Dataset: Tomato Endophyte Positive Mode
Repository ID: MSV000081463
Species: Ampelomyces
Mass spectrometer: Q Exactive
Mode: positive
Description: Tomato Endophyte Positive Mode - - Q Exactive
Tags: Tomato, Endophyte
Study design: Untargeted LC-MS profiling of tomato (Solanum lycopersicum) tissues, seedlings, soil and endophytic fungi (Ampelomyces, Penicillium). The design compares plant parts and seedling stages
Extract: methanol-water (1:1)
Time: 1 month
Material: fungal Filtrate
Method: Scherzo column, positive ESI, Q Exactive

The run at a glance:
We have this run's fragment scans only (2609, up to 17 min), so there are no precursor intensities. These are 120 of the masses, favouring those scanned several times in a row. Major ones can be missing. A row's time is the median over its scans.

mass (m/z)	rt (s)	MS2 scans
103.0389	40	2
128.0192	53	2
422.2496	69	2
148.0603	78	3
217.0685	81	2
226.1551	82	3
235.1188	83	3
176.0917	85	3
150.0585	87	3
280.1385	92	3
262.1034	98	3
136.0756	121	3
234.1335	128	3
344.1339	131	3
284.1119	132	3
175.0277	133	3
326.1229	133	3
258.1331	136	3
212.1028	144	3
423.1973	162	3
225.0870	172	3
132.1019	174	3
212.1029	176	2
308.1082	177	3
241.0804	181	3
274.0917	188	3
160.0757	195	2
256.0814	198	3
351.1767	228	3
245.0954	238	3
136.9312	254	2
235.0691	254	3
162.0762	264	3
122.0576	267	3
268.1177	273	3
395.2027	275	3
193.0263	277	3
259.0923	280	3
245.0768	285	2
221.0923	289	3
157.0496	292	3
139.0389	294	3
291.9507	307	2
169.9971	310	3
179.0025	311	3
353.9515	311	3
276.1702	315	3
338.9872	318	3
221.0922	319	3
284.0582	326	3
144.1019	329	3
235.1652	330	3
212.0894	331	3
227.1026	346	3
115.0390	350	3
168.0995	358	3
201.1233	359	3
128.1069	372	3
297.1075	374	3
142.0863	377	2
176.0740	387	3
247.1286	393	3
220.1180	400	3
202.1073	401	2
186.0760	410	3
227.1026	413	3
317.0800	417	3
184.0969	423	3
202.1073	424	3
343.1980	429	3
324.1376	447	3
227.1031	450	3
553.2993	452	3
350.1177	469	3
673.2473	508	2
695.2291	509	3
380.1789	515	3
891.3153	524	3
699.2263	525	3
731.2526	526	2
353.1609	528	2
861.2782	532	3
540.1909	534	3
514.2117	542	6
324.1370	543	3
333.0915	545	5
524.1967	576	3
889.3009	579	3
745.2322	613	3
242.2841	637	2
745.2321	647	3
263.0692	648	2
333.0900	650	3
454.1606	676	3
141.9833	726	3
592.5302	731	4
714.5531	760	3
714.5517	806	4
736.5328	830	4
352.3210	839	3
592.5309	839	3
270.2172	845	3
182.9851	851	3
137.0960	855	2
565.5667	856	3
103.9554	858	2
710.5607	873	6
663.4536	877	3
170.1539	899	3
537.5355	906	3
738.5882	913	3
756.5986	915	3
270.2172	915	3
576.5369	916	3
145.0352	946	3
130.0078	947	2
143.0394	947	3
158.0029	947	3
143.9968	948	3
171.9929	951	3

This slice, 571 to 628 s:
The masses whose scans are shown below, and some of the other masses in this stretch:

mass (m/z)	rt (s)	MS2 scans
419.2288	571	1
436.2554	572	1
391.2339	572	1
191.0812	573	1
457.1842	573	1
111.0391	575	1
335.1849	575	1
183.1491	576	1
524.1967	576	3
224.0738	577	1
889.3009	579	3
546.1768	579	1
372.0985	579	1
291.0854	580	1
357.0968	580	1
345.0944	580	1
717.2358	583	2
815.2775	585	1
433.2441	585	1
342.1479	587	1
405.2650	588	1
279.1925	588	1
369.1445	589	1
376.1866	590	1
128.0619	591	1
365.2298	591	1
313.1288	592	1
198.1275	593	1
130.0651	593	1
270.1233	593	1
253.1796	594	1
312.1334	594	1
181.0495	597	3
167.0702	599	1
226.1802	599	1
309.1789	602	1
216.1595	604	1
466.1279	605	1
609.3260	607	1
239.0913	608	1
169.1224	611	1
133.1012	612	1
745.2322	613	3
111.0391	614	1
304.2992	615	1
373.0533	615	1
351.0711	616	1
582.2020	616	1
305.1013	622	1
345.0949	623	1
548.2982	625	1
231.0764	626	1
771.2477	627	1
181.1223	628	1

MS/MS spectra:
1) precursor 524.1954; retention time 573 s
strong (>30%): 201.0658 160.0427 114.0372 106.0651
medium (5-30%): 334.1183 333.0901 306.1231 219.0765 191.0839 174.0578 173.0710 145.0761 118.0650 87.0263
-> Small ions: 145.0761 C9H9N2+, 118.0650 C8H8N+, 106.0651 C7H8N+.

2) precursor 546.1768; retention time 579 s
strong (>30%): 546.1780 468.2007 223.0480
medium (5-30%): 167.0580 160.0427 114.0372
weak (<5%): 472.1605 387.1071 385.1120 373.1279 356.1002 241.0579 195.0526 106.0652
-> No annotation.

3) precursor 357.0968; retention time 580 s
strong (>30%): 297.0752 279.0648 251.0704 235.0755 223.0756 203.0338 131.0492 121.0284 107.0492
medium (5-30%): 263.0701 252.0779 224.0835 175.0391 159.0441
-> [M+H]+ of Butyrolactone II (C19H16O7); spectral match. COC(=O)C1(Cc2ccc(O)cc2)OC(=O)C(O)=C1c1ccc(O)cc1 The spectrum does not separate it from COC(=O)C1(Cc2ccc(O)cc2)OC(=O)C(=O)C1c1ccc(O)cc1.

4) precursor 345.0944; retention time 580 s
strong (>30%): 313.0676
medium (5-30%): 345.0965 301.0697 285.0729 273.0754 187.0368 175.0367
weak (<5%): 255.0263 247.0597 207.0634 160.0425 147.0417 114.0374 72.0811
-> Ranked ion formulas (unconfirmed): C16H18NaO7+ 0.76. Top candidate: [M+Na]+ of C16H18O7. Neutral losses: CH4O to 313.0676, C2H4O2 to 285.0729.

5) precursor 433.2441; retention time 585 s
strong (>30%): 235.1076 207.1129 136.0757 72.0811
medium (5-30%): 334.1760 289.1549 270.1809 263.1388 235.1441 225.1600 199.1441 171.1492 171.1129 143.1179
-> Likely formula C22H32N4O5 ([M+H]+, ion C22H33N4O5+). Confidence 0.97. Likely class: Carboxylic acids and derivatives.
Chance of each structure for C22H32N4O5 [M+H]+: CC1NC(=O)C(Cc2ccc(O)cc2)NC(=O)C(C(C)C)NC(=O)C(C(C)C)NC1=O (in silico) (9%); CC1NC(=O)C(C(C)C)NC(=O)C(C(C)C)NC(=O)C(Cc2ccc(O)cc2)NC1=O (in silico) (8%); something else (83%)

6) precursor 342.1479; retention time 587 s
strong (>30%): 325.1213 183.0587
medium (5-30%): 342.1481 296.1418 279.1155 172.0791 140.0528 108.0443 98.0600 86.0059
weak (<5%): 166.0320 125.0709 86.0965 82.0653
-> Likely formula C15H23N3O4S ([M+H]+, ion C15H24N3O4S+). Confidence 0.98.

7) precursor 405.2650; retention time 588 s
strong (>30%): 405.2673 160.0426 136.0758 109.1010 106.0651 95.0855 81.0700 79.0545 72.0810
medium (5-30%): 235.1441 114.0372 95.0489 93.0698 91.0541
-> Ranked ion formulas (unconfirmed): C25H33N4O+ 0.61. Top candidate: [M+H]+ of C25H32N4O. Small ions: 136.0758 C8H10NO+, 106.0651 C7H8N+, 95.0855 C7H11+, 81.0700 C6H9+, 72.0810 C4H10N+. Possible markers: 136.0758 (tyrosine immonium).

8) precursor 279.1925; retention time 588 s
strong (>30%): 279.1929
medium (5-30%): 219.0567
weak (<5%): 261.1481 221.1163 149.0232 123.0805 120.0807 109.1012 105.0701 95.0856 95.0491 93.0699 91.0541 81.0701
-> Small ions: 109.1012 C8H13+, 95.0856 C7H11+, 81.0701 C6H9+.

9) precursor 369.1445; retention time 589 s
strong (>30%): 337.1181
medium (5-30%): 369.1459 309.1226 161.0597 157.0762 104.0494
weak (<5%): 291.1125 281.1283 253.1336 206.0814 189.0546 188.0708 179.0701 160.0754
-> Likely formula C20H20N2O5 ([M+H]+, ion C20H21N2O5+). Confidence 0.96.

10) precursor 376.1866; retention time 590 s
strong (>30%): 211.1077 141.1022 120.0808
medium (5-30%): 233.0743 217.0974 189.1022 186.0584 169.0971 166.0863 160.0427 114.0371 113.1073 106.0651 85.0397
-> Likely formula C19H25N3O5 ([M+H]+, ion C19H26N3O5+). Confidence 0.93.
Chance of each structure for C19H25N3O5 [M+H]+: CC(C)CC1NC(=O)C(CC(=O)NC(Cc2ccccc2)C(=O)O)NC1=O (in silico) (22%); something else (78%)

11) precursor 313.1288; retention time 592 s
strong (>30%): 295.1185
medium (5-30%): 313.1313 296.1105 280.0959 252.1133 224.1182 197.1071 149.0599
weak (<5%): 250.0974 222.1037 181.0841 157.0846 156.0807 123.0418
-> Ranked ion formulas (unconfirmed): C16H17N4O3+ 0.79. Top candidate: [M+H]+ of C16H16N4O3. Neutral losses: H2O to 295.1185.

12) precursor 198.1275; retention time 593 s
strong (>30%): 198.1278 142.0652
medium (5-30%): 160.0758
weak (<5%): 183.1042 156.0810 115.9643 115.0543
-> Ion formula C14H16N+; adduct and structure open. Confidence 0.99.

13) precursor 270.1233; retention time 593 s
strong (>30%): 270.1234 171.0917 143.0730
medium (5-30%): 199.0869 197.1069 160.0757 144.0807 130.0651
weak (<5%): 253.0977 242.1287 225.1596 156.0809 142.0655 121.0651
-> Likely formula C15H15N3O2 ([M+H]+, ion C15H16N3O2+). Confidence 0.95.
Chance of each structure for C15H15N3O2 [M+H]+: CC1NC(=O)C2Cc3c([nH]c4ccccc34)CN2C1=O (43%); something else (57%)

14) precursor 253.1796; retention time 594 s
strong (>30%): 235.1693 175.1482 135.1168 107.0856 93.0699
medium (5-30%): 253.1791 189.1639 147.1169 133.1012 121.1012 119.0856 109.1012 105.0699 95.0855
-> Likely formula C15H24O3 ([M+H]+, ion C15H25O3+). Confidence 0.77.

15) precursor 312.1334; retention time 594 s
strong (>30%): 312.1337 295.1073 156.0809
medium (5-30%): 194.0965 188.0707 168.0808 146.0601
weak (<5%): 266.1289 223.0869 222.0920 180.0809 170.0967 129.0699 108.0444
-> Likely formula C17H17N3O3 ([M+H]+, ion C17H18N3O3+). Confidence 0.80.

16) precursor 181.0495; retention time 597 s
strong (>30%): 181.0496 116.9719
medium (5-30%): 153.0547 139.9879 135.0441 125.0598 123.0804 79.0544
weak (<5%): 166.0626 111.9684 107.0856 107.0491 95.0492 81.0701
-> Ion formula C9H9O4+; adduct and structure open.

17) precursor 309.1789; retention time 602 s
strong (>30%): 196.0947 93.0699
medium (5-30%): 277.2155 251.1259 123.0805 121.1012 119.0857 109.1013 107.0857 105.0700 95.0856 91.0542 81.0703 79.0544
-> Small ions: 123.0805 C8H11O+, 121.1012 C9H13+, 107.0857 C8H11+, 93.0699 C7H9+, 81.0703 C6H9+.

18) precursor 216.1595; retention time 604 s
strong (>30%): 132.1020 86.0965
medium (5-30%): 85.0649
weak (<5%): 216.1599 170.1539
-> Likely formula C11H21NO3 ([M+H]+, ion C11H22NO3+). Confidence 1.00. Likely class: Carboxylic acids and derivatives.
Chance of each structure for C11H21NO3 [M+H]+: 4-methyl-2-(3-methylbutanoylamino)pentanoic acid, CC(C)CC(=O)NC(CC(C)C)C(=O)O (in silico) (5%); 4-methyl-2-(2-methylbutanoylamino)pentanoic acid, CCC(C)C(=O)NC(CC(C)C)C(=O)O (5%); something else (90%)

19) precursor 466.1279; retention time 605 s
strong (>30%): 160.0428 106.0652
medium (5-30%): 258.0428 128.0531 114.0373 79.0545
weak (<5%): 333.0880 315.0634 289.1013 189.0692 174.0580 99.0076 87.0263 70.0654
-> Ranked ion formulas (unconfirmed): C20H24N3O8S+ 0.83. Top candidate: [M+H]+ of C20H23N3O8S. Small ions: 106.0652 C7H8N+, 79.0545 C6H7+.

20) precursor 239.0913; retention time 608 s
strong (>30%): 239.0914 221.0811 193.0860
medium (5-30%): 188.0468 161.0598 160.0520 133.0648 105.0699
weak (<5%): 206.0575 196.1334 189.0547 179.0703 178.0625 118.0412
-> Likely formula C12H14O5 ([M+H]+, ion C12H15O5+). Confidence 0.98.
Chance of each structure for C12H14O5 [M+H]+: COc1cc2c(c(O)c1OC)C(=O)OC(C)C2 (17%); COc1cc2c(c(OC)c1O)C(=O)OC(C)C2 (in silico) (7%); something else (76%)

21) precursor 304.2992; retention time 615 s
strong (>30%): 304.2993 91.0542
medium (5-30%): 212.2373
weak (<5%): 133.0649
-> Ion formula C21H38N+; adduct and structure open. Confidence 1.00.

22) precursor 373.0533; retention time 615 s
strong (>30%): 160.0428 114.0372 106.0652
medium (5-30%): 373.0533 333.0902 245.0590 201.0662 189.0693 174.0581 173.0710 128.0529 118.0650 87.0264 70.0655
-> Tentative composition C16H14NaO9+. This ion alone may not settle the call. Some main peaks are unassigned, so the spectrum may be mixed.

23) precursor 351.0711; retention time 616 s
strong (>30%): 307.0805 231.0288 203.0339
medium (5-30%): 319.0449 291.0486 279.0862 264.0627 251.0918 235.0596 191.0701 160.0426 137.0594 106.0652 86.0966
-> Neutral losses: CH4O to 319.0449, CO2 to 307.0805. Small ions: 106.0652 C7H8N+, 86.0966 C5H12N+.

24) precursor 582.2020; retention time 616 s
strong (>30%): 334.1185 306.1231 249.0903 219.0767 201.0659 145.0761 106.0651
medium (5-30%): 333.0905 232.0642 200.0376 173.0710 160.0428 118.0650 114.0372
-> Likely formula C28H31N5O7S ([M+H]+, ion C28H32N5O7S+). Confidence 0.98. Likely class: Carboxylic acids and derivatives.

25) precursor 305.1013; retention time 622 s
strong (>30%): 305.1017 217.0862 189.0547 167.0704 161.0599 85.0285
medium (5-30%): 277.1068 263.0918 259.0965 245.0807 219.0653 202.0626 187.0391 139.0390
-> Ion formula C16H17O6+; adduct and structure open. Confidence 0.97.

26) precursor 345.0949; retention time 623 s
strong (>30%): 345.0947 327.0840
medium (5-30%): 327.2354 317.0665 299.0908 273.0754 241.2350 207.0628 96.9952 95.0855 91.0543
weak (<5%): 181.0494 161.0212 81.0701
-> Tentative composition C16H18NaO7+. Confidence 0.80.

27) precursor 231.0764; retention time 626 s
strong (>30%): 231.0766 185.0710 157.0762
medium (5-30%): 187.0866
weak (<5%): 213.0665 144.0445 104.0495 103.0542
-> Likely formula C12H10N2O3 ([M+H]+, ion C12H11N2O3+). Confidence 0.85.
Chance of each structure for C12H10N2O3 [M+H]+: O=C1NC(C(=O)O)Cc2c[nH]c3cccc1c23 (9%); O=C1NC(C(=O)O)Cc2c1[nH]c1ccccc21 (9%); something else (82%)

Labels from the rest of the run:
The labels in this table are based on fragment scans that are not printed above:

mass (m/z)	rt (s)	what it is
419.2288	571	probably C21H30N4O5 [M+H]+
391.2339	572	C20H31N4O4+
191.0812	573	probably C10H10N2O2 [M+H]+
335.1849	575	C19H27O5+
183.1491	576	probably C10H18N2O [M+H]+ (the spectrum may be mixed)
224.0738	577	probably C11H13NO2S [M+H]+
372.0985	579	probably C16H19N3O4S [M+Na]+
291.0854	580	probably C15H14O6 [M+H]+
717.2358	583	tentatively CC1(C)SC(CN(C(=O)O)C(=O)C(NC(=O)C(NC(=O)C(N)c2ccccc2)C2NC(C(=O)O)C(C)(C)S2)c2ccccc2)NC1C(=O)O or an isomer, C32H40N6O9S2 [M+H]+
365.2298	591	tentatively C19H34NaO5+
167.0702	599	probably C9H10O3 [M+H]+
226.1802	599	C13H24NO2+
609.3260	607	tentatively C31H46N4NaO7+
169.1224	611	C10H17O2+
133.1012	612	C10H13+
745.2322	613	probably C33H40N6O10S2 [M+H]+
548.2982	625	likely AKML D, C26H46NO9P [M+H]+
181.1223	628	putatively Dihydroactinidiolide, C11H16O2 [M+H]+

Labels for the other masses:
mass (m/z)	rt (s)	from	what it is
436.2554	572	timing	probably [M+NH4]+ of the molecule that gives 419.2288 (C21H30N4O5)
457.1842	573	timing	probably [M+K]+ of the molecule that gives 419.2288 (C21H30N4O5)
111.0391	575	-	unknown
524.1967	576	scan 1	unknown
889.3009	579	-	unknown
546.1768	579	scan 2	unknown
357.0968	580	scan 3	putatively Butyrolactone II or an isomer, C19H16O7 [M+H]+
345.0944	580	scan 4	unknown
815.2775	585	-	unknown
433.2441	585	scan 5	probably C22H32N4O5 [M+H]+
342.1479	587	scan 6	probably C15H23N3O4S [M+H]+
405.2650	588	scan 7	unknown
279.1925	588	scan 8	unknown
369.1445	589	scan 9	probably C20H20N2O5 [M+H]+
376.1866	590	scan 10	probably C19H25N3O5 [M+H]+
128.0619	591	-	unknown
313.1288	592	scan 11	unknown
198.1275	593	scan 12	C14H16N+
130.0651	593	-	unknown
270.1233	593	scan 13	probably C15H15N3O2 [M+H]+
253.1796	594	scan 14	probably C15H24O3 [M+H]+
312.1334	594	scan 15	probably C17H17N3O3 [M+H]+
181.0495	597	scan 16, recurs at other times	probably C9H9O4+ (perhaps background, or a peak's tail)
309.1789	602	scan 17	unknown
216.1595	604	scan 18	probably C11H21NO3 [M+H]+
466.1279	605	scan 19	unknown
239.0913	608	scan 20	probably C12H14O5 [M+H]+
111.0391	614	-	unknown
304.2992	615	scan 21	C21H38N+
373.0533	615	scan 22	tentatively C16H14NaO9+ (the spectrum may be mixed)
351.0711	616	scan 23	unknown
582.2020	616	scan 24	probably C28H31N5O7S [M+H]+
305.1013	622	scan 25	C16H17O6+
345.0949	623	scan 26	tentatively C16H18NaO7+
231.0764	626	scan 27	probably C12H10N2O3 [M+H]+
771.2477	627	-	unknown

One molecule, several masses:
- At 571 s, 3 masses probably come from one molecule, C21H30N4O5: 419.2288 [M+H]+, 436.2554 [M+NH4]+ and 457.1842 [M+K]+.